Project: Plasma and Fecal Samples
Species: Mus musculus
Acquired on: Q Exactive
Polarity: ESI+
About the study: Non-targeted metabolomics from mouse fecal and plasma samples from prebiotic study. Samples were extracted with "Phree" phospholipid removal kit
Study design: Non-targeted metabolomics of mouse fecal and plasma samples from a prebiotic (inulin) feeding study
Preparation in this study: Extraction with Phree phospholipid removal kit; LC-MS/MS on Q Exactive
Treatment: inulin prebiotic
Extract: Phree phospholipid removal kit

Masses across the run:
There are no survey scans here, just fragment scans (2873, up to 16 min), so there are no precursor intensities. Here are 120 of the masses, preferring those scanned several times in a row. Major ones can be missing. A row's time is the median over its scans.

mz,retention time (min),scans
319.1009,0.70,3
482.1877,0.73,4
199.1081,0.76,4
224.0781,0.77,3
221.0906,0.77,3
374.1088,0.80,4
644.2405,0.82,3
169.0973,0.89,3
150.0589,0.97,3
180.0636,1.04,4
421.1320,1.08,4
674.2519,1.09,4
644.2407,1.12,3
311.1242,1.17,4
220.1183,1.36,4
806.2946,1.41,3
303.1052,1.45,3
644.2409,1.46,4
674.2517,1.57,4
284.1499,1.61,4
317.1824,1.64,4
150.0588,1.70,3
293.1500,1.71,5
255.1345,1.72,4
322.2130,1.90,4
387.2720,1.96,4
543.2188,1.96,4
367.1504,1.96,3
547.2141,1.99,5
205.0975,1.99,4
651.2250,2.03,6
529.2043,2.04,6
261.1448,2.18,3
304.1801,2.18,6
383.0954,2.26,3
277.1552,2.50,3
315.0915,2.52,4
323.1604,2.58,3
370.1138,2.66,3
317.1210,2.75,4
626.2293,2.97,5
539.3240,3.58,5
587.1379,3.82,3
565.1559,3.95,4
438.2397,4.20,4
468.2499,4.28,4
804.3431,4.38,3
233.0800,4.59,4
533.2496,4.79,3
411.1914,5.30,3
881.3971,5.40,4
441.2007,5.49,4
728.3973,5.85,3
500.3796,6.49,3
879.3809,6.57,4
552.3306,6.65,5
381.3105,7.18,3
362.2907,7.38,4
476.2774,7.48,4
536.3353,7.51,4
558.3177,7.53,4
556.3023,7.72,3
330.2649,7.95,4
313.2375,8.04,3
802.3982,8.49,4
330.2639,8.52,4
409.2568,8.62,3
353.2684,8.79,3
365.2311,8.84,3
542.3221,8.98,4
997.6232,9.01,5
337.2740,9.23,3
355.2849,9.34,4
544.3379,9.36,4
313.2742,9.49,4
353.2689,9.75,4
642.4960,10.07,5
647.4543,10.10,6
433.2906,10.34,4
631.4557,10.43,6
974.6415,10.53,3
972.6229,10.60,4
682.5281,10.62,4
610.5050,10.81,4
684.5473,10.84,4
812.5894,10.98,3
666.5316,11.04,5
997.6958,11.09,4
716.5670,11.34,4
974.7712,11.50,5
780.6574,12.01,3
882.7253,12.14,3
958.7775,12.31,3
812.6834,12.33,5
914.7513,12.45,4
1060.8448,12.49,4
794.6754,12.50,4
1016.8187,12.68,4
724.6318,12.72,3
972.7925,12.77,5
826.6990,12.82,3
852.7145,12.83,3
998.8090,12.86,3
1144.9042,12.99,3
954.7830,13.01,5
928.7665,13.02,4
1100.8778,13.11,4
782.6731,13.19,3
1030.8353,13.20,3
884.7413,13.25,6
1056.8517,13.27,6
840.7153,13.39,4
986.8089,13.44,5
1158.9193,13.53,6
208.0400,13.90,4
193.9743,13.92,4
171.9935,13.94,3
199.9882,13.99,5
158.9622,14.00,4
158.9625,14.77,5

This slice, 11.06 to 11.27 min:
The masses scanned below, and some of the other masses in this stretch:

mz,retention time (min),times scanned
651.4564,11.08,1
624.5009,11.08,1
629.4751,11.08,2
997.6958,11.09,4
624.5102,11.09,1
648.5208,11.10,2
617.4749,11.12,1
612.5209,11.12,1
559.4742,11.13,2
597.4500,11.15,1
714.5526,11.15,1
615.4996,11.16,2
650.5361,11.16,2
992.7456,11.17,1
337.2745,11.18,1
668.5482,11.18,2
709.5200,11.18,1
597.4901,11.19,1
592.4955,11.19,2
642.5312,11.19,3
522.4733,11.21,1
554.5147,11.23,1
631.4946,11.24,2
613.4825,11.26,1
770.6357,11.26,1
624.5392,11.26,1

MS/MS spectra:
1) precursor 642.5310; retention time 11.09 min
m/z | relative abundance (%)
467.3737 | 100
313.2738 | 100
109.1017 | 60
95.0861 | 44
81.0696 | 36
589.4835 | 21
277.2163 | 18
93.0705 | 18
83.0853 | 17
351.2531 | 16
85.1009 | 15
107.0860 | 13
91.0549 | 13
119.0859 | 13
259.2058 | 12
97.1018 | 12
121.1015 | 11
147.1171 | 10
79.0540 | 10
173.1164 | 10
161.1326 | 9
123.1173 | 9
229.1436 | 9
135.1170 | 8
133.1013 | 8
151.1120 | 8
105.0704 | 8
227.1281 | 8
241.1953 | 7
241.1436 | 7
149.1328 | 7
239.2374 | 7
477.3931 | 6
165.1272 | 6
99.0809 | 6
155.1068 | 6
Ion formula probably C37H72NO7+. Confidence 0.69.
Annotated peaks: 79.0540: C6H7+; 81.0696: C6H9+; 83.0853: C6H11+; 85.1009: C6H13+; 91.0549: C7H7+; 93.0705: C7H9+; 95.0861: C7H11+; 97.1018: C7H13+; 99.0809: C6H11O+; 105.0704: C8H9+; 107.0860: C8H11+; 109.1017: C8H13+; 119.0859: C9H11+; 121.1015: C9H13+; 123.1173: C9H15+; 133.1013: C10H13+; 135.1170: C10H15+; 147.1171: C11H15+; 149.1328: C11H17+; 151.1120: C10H15O+; 155.1068: C9H15O2+; 161.1326: C12H17+; 165.1272: C11H17O+; 227.1281: C12H19O4+; 229.1436: C12H21O4+; 239.2374: C16H31O+; 241.1436: C13H21O4+; 241.1953: C18H25+; 259.2058: C18H27O+; 277.2163: C18H29O2+; 313.2738: C19H37O3+; 351.2531: C21H35O4+; 467.3737: C28H51O5+; 589.4835: C37H65O5+ (loss of 2 H2O + NH3)

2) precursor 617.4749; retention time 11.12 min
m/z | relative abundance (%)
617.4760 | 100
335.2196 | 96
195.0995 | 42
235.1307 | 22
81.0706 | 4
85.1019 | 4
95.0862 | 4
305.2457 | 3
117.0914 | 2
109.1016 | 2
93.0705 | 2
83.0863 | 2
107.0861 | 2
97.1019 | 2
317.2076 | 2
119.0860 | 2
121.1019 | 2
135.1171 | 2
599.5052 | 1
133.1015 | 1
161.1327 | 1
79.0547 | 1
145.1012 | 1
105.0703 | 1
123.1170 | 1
C36H66NaO6+; most likely C36H66O6 as [M+Na]+. No structure assigned. Confidence 0.87.
Annotated peaks: 81.0706: C6H9+; 195.0995: C9H16NaO3+; 235.1307: C12H20NaO3+; 335.2196: C18H32NaO4+; 617.4760: C36H66NaO6+ (precursor)

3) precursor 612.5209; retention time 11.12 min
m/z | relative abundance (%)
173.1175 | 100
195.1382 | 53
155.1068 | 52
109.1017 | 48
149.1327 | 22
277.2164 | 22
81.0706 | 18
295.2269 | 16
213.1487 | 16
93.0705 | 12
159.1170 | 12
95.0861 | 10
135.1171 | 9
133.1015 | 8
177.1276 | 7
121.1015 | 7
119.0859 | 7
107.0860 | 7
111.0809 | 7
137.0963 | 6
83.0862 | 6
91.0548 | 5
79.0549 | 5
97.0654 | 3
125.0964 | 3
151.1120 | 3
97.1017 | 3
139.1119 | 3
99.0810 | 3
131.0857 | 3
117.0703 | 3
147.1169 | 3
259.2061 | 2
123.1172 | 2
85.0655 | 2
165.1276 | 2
Comes out with scan 2, and together they fit one molecule, C36H66O6, as [M+Na]+ there and [M+NH4]+ here. That would make the ion C36H70NO6+.
Annotated peaks: 79.0549: C6H7+; 81.0706: C6H9+; 83.0862: C6H11+; 91.0548: C7H7+; 93.0705: C7H9+; 95.0861: C7H11+; 107.0860: C8H11+; 109.1017: C8H13+; 111.0809: C7H11O+; 119.0859: C9H11+; 121.1015: C9H13+; 133.1015: C10H13+; 135.1171: C10H15+; 137.0963: C9H13O+; 149.1327: C11H17+; 155.1068: C9H15O2+; 159.1170: C12H15+; 173.1175: C9H17O3+; 177.1276: C12H17O+; 195.1382: C12H19O2+; 213.1487: C12H21O3+; 277.2164: C18H29O2+; 295.2269: C18H31O3+

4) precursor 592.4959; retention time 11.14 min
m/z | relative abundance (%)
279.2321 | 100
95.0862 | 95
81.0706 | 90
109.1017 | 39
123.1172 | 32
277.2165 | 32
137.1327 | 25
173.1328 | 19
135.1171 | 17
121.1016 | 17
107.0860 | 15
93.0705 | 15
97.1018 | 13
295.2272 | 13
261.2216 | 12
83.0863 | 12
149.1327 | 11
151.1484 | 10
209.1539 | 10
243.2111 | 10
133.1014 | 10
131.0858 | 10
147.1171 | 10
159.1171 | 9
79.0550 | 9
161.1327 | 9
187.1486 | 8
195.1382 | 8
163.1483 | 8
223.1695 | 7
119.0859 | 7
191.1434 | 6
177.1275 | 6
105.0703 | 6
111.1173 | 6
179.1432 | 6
C36H66NO5+; most likely C36H62O5 as [M+NH4]+. No structure assigned. Confidence 0.82.
Annotated peaks: 79.0550: C6H7+; 81.0706: C6H9+; 83.0863: C6H11+; 93.0705: C7H9+; 95.0862: C7H11+; 97.1018: C7H13+; 105.0703: C8H9+; 107.0860: C8H11+; 109.1017: C8H13+; 111.1173: C8H15+; 119.0859: C9H11+; 121.1016: C9H13+; 123.1172: C9H15+; 131.0858: C10H11+; 133.1014: C10H13+; 135.1171: C10H15+; 137.1327: C10H17+; 147.1171: C11H15+; 149.1327: C11H17+; 151.1484: C11H19+; 159.1171: C12H15+; 161.1327: C12H17+; 163.1483: C12H19+; 173.1328: C13H17+; 177.1275: C12H17O+; 179.1432: C12H19O+; 187.1486: C14H19+; 191.1434: C13H19O+; 195.1382: C12H19O2+; 209.1539: C13H21O2+; 223.1695: C14H23O2+; 243.2111: C18H27+; 261.2216: C18H29O+; 277.2165: C18H29O2+; 279.2321: C18H31O2+; 295.2272: C18H31O3+

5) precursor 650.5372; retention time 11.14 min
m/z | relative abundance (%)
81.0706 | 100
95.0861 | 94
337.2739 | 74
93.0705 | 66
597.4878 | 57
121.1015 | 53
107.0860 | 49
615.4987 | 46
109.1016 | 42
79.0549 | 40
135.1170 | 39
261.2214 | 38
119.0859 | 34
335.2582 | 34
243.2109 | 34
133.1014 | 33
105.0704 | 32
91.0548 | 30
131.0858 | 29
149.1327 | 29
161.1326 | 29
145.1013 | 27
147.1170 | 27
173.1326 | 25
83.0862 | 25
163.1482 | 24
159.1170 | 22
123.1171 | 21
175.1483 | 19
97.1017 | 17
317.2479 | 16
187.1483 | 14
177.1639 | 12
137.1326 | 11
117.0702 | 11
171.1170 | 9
Ion formula probably C39H72NO6+.
Annotated peaks: 79.0549: C6H7+; 81.0706: C6H9+; 83.0862: C6H11+; 91.0548: C7H7+; 93.0705: C7H9+; 95.0861: C7H11+; 97.1017: C7H13+; 105.0704: C8H9+; 107.0860: C8H11+; 109.1016: C8H13+; 117.0702: C9H9+; 119.0859: C9H11+; 121.1015: C9H13+; 123.1171: C9H15+; 131.0858: C10H11+; 133.1014: C10H13+; 135.1170: C10H15+; 137.1326: C10H17+; 145.1013: C11H13+; 147.1170: C11H15+; 149.1327: C11H17+; 159.1170: C12H15+; 161.1326: C12H17+; 163.1482: C12H19+; 171.1170: C13H15+; 173.1326: C13H17+; 175.1483: C13H19+; 177.1639: C13H21+; 187.1483: C14H19+; 243.2109: C18H27+; 261.2214: C18H29O+; 317.2479: C21H33O2+; 335.2582: C21H35O3+; 337.2739: C21H37O3+; 597.4878: C39H65O4+ (loss of 2 H2O + NH3); 615.4987: C39H67O5+ (loss of H2O + NH3)

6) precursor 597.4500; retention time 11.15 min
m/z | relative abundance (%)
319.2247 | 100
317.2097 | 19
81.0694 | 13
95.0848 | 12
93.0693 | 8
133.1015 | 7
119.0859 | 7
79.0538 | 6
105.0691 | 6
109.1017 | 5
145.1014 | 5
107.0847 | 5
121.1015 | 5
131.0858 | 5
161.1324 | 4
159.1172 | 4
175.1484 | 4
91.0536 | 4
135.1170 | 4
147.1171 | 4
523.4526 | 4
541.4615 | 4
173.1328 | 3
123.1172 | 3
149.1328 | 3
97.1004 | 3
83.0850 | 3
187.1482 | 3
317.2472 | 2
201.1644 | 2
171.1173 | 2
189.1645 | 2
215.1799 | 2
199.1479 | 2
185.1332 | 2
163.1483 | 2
Elutes with scan 4, and together they fit one molecule, C36H62O5, as [M+NH4]+ there and [M+Na]+ here. So this ion is probably C36H62NaO5+.
Annotated peaks: 79.0538: C6H7+; 81.0694: C6H9+; 93.0693: C7H9+; 95.0848: C7H11+; 109.1017: C8H13+; 119.0859: C9H11+; 121.1015: C9H13+; 131.0858: C10H11+; 133.1015: C10H13+; 145.1014: C11H13+; 159.1172: C12H15+; 161.1324: C12H17+; 175.1484: C13H19+; 317.2097: C18H30NaO3+; 319.2247: C18H32NaO3+

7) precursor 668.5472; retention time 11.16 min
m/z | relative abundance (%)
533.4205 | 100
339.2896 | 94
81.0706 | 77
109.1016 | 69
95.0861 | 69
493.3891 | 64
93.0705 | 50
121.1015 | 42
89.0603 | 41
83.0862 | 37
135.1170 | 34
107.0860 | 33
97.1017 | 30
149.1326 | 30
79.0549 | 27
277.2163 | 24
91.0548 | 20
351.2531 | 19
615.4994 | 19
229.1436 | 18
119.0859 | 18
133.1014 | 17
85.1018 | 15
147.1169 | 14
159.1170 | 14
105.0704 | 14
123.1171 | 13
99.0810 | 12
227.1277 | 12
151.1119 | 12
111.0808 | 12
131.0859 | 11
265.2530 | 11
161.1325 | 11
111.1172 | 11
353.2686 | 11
Ion formula probably C39H74NO7+. Confidence 0.85.
Annotated peaks: 79.0549: C6H7+; 81.0706: C6H9+; 83.0862: C6H11+; 85.1018: C6H13+; 91.0548: C7H7+; 93.0705: C7H9+; 95.0861: C7H11+; 97.1017: C7H13+; 99.0810: C6H11O+; 105.0704: C8H9+; 107.0860: C8H11+; 109.1016: C8H13+; 111.0808: C7H11O+; 111.1172: C8H15+; 119.0859: C9H11+; 121.1015: C9H13+; 123.1171: C9H15+; 131.0859: C10H11+; 133.1014: C10H13+; 135.1170: C10H15+; 147.1169: C11H15+; 149.1326: C11H17+; 151.1119: C10H15O+; 159.1170: C12H15+; 161.1325: C12H17+; 227.1277: C12H19O4+; 229.1436: C12H21O4+; 265.2530: C18H33O+; 277.2163: C18H29O2+; 339.2896: C21H39O3+; 351.2531: C21H35O4+; 353.2686: C21H37O4+; 493.3891: C30H53O5+; 615.4994: C39H67O5+ (loss of 2 H2O + NH3)

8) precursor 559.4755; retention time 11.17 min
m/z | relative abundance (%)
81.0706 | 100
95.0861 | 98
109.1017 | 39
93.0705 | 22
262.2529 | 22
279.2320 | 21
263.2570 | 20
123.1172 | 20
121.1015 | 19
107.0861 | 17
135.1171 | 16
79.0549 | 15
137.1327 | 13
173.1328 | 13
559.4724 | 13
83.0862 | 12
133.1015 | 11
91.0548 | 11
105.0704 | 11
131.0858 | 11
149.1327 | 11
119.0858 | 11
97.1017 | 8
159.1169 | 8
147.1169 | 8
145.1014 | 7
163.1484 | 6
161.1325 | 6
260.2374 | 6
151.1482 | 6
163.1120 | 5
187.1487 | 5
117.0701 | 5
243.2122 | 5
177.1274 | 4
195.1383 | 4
Ion formula probably C36H63O4+. A better scan would help confirm this. Confidence 0.69.
Annotated peaks: 79.0549: C6H7+; 81.0706: C6H9+; 83.0862: C6H11+; 91.0548: C7H7+; 93.0705: C7H9+; 95.0861: C7H11+; 97.1017: C7H13+; 105.0704: C8H9+; 107.0861: C8H11+; 109.1017: C8H13+; 117.0701: C9H9+; 119.0858: C9H11+; 121.1015: C9H13+; 123.1172: C9H15+; 131.0858: C10H11+; 133.1015: C10H13+; 135.1171: C10H15+; 137.1327: C10H17+; 145.1014: C11H13+; 147.1169: C11H15+; 149.1327: C11H17+; 151.1482: C11H19+; 159.1169: C12H15+; 161.1325: C12H17+; 163.1120: C11H15O+; 163.1484: C12H19+; 173.1328: C13H17+; 177.1274: C12H17O+; 187.1487: C14H19+; 243.2122: C18H27+; 279.2320: C18H31O2+; 559.4724: C36H63O4+ (precursor)

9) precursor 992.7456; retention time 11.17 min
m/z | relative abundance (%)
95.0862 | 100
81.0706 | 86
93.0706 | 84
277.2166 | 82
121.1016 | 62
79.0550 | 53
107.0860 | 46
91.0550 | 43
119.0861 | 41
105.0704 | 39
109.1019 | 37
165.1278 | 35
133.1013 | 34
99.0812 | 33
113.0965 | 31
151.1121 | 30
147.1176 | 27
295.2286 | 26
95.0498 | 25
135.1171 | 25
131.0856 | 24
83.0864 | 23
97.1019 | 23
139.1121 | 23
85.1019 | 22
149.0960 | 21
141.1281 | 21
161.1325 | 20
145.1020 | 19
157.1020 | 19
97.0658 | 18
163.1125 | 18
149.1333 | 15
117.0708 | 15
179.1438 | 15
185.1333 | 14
Ion formula probably C57H102NO12+.
Annotated peaks: 79.0550: C6H7+; 81.0706: C6H9+; 83.0864: C6H11+; 85.1019: C6H13+; 91.0550: C7H7+; 93.0706: C7H9+; 95.0498: C6H7O+; 95.0862: C7H11+; 97.0658: C6H9O+; 97.1019: C7H13+; 99.0812: C6H11O+; 105.0704: C8H9+; 107.0860: C8H11+; 109.1019: C8H13+; 113.0965: C7H13O+; 117.0708: C9H9+; 119.0861: C9H11+; 121.1016: C9H13+; 131.0856: C10H11+; 133.1013: C10H13+; 135.1171: C10H15+; 139.1121: C9H15O+; 141.1281: C9H17O+; 145.1020: C11H13+; 147.1176: C11H15+; 149.0960: C10H13O+; 149.1333: C11H17+; 151.1121: C10H15O+; 157.1020: C12H13+; 161.1325: C12H17+; 163.1125: C11H15O+; 165.1278: C11H17O+; 179.1438: C12H19O+; 185.1333: C14H17+; 277.2166: C18H29O2+; 295.2286: C18H31O3+

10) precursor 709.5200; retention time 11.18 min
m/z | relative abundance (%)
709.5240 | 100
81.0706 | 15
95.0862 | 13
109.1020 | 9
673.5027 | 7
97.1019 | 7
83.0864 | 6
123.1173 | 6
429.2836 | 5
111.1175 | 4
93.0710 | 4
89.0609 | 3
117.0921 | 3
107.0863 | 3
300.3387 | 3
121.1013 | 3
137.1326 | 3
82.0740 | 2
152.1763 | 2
Fragments with one fitting formula: 137.1326 C10H17+, 123.1173 C9H15+, 121.1013 C9H13+, 117.0921 C6H13O2+, 111.1175 C8H15+, 109.1020 C8H13+, 107.0863 C8H11+, 97.1019 C7H13+, 95.0862 C7H11+, 83.0864 C6H11+, 81.0706 C6H9+.

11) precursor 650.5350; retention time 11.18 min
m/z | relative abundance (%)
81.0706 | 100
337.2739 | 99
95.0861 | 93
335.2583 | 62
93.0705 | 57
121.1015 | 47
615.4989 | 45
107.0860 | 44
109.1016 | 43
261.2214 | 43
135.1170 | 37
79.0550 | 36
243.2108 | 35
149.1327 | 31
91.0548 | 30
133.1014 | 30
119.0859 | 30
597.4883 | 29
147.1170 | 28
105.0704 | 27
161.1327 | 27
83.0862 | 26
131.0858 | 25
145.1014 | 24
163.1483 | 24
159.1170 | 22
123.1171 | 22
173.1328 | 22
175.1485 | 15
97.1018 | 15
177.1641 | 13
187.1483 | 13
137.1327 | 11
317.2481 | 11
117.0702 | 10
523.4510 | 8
Ion formula probably C39H72NO6+.
Annotated peaks: 79.0550: C6H7+; 81.0706: C6H9+; 83.0862: C6H11+; 91.0548: C7H7+; 93.0705: C7H9+; 95.0861: C7H11+; 97.1018: C7H13+; 105.0704: C8H9+; 107.0860: C8H11+; 109.1016: C8H13+; 117.0702: C9H9+; 119.0859: C9H11+; 121.1015: C9H13+; 123.1171: C9H15+; 131.0858: C10H11+; 133.1014: C10H13+; 135.1170: C10H15+; 137.1327: C10H17+; 145.1014: C11H13+; 147.1170: C11H15+; 149.1327: C11H17+; 159.1170: C12H15+; 161.1327: C12H17+; 163.1483: C12H19+; 173.1328: C13H17+; 175.1485: C13H19+; 177.1641: C13H21+; 187.1483: C14H19+; 243.2108: C18H27+; 261.2214: C18H29O+; 317.2481: C21H33O2+; 335.2583: C21H35O3+; 337.2739: C21H37O3+; 523.4510: C36H59O2+; 597.4883: C39H65O4+ (loss of 2 H2O + NH3); 615.4989: C39H67O5+ (loss of H2O + NH3)

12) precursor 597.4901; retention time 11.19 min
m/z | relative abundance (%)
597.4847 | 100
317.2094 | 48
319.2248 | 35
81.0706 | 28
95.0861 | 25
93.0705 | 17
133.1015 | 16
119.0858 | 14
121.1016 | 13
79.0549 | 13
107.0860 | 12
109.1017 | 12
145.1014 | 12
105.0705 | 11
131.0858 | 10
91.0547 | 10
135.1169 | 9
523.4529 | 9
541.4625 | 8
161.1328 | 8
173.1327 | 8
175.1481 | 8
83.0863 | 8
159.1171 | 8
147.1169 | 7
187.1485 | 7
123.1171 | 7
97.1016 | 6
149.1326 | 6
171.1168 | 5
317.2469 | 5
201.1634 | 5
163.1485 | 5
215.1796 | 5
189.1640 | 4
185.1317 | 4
Fragments with one fitting formula: 173.1327 C13H17+, 171.1168 C13H15+, 163.1485 C12H19+, 161.1328 C12H17+, 159.1171 C12H15+, 149.1326 C11H17+, 147.1169 C11H15+, 145.1014 C11H13+, 135.1169 C10H15+, 133.1015 C10H13+, 131.0858 C10H11+, 123.1171 C9H15+, 121.1016 C9H13+, 119.0858 C9H11+, 109.1017 C8H13+, 107.0860 C8H11+, 105.0705 C8H9+, 97.1016 C7H13+, 95.0861 C7H11+, 93.0705 C7H9+, 91.0547 C7H7+, 83.0863 C6H11+, 81.0706 C6H9+, 79.0549 C6H7+.

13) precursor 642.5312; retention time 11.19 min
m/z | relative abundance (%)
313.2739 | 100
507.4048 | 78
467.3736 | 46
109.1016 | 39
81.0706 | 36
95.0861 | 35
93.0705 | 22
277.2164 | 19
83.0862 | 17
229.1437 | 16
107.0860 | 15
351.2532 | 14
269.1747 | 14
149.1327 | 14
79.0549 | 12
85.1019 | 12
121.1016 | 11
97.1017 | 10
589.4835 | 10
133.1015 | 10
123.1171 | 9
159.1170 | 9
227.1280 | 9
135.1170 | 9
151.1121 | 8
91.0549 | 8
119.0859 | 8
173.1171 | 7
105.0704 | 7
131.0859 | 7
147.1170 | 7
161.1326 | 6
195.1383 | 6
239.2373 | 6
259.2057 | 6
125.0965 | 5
Ion formula probably C37H72NO7+.
Annotated peaks: 79.0549: C6H7+; 81.0706: C6H9+; 83.0862: C6H11+; 85.1019: C6H13+; 91.0549: C7H7+; 93.0705: C7H9+; 95.0861: C7H11+; 97.1017: C7H13+; 105.0704: C8H9+; 107.0860: C8H11+; 109.1016: C8H13+; 119.0859: C9H11+; 121.1016: C9H13+; 123.1171: C9H15+; 125.0965: C8H13O+; 131.0859: C10H11+; 133.1015: C10H13+; 135.1170: C10H15+; 147.1170: C11H15+; 149.1327: C11H17+; 151.1121: C10H15O+; 159.1170: C12H15+; 161.1326: C12H17+; 173.1171: C9H17O3+; 195.1383: C12H19O2+; 227.1280: C12H19O4+; 229.1437: C12H21O4+; 239.2373: C16H31O+; 259.2057: C18H27O+; 269.1747: C15H25O4+; 277.2164: C18H29O2+; 313.2739: C19H37O3+; 351.2532: C21H35O4+; 467.3736: C28H51O5+; 589.4835: C37H65O5+ (loss of 2 H2O + NH3)

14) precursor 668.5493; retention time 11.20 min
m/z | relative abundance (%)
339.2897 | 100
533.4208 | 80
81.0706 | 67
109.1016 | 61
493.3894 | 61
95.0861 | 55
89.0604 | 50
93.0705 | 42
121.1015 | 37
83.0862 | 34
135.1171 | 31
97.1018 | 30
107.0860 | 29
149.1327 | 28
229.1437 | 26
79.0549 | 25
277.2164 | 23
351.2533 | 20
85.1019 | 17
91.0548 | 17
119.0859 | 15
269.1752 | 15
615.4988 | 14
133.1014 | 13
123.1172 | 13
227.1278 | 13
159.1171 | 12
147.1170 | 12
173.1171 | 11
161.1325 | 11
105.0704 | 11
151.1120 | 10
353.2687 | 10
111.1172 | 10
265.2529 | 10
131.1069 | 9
Ion formula probably C39H74NO7+.
Annotated peaks: 79.0549: C6H7+; 81.0706: C6H9+; 83.0862: C6H11+; 85.1019: C6H13+; 91.0548: C7H7+; 93.0705: C7H9+; 95.0861: C7H11+; 97.1018: C7H13+; 105.0704: C8H9+; 107.0860: C8H11+; 109.1016: C8H13+; 111.1172: C8H15+; 119.0859: C9H11+; 121.1015: C9H13+; 123.1172: C9H15+; 131.1069: C7H15O2+; 133.1014: C10H13+; 135.1171: C10H15+; 147.1170: C11H15+; 149.1327: C11H17+; 151.1120: C10H15O+; 159.1171: C12H15+; 161.1325: C12H17+; 173.1171: C9H17O3+; 227.1278: C12H19O4+; 229.1437: C12H21O4+; 265.2529: C18H33O+; 269.1752: C15H25O4+; 277.2164: C18H29O2+; 339.2897: C21H39O3+; 351.2533: C21H35O4+; 353.2687: C21H37O4+; 493.3894: C30H53O5+; 615.4988: C39H67O5+ (loss of 2 H2O + NH3)

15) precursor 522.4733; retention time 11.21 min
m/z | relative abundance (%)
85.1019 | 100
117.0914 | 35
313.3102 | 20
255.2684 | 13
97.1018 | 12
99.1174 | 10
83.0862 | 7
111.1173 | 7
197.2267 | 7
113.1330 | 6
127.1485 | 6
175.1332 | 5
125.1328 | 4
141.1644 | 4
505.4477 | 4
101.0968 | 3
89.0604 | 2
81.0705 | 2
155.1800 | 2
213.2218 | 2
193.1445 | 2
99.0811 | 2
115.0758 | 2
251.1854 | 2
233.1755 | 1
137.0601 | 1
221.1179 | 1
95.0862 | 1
C29H64NO6+; most likely C29H60O6 as [M+NH4]+. No structure assigned. Confidence 0.79.
Annotated peaks: 83.0862: C6H11+; 85.1019: C6H13+; 97.1018: C7H13+; 99.1174: C7H15+; 111.1173: C8H15+; 113.1330: C8H17+; 117.0914: C6H13O2+; 125.1328: C9H17+; 127.1485: C9H19+; 175.1332: C9H19O3+; 197.2267: C14H29+; 255.2684: C17H35O+
Ranked candidates for C29H60O6 [M+NH4]+: CCCCCCCCCCCCCCOCC(C)OCC(C)OCC(C)OCC(C)OCC(C)O (in silico) 18%; something else 82%

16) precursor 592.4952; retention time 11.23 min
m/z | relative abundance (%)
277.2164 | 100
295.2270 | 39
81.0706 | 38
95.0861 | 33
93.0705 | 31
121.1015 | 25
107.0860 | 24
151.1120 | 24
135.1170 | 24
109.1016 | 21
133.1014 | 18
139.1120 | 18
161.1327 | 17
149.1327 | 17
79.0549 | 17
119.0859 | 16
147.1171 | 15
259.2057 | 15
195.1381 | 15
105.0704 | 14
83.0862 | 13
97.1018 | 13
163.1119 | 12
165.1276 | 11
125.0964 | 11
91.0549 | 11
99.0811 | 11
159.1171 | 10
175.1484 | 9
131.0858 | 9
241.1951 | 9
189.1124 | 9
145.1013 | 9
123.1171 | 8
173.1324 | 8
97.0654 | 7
Ion formula probably C36H66NO5+. Confidence 0.55.
Annotated peaks: 79.0549: C6H7+; 81.0706: C6H9+; 83.0862: C6H11+; 91.0549: C7H7+; 93.0705: C7H9+; 95.0861: C7H11+; 97.0654: C6H9O+; 97.1018: C7H13+; 99.0811: C6H11O+; 105.0704: C8H9+; 107.0860: C8H11+; 109.1016: C8H13+; 119.0859: C9H11+; 121.1015: C9H13+; 123.1171: C9H15+; 125.0964: C8H13O+; 131.0858: C10H11+; 133.1014: C10H13+; 135.1170: C10H15+; 139.1120: C9H15O+; 145.1013: C11H13+; 147.1171: C11H15+; 149.1327: C11H17+; 151.1120: C10H15O+; 159.1171: C12H15+; 161.1327: C12H17+; 163.1119: C11H15O+; 165.1276: C11H17O+; 173.1324: C13H17+; 175.1484: C13H19+; 189.1124: C9H17O4+; 195.1381: C12H19O2+; 241.1951: C18H25+; 259.2057: C18H27O+; 277.2164: C18H29O2+; 295.2270: C18H31O3+

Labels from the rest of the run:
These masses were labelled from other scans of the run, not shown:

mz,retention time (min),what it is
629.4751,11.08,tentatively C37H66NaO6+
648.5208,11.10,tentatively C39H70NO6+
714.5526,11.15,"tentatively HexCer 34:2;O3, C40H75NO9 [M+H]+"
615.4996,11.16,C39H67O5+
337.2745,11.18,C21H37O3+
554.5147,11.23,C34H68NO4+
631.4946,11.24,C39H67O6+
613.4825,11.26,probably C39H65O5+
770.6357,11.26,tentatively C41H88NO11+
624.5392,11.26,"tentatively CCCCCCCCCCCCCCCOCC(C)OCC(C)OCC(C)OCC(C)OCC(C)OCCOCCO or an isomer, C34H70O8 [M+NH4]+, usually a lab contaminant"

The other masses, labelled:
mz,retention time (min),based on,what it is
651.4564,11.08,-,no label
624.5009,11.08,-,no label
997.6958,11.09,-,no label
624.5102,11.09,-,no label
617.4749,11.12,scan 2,probably C36H66O6 [M+Na]+
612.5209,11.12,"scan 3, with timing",probably [M+NH4]+ of the molecule that gives 617.4749 (C36H66O6)
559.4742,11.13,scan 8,tentatively C36H63O4+
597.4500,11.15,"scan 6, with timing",probably [M+Na]+ of the molecule that gives 592.4955 (C36H62O5)
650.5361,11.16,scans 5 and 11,tentatively C39H72NO6+
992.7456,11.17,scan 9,tentatively C57H102NO12+
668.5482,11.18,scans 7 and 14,tentatively C39H74NO7+
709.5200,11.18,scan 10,no label
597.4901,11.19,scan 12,no label
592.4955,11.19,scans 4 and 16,probably C36H62O5 [M+NH4]+
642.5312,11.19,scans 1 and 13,tentatively C37H72NO7+
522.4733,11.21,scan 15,probably C29H60O6 [M+NH4]+

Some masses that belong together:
- At 11.12 min, 2 masses probably come from one molecule, C36H66O6: 617.4749 [M+Na]+ and 612.5209 [M+NH4]+.
- At 11.19 min, 2 masses probably come from one molecule, C36H62O5: 592.4955 [M+NH4]+ and 597.4500 [M+Na]+.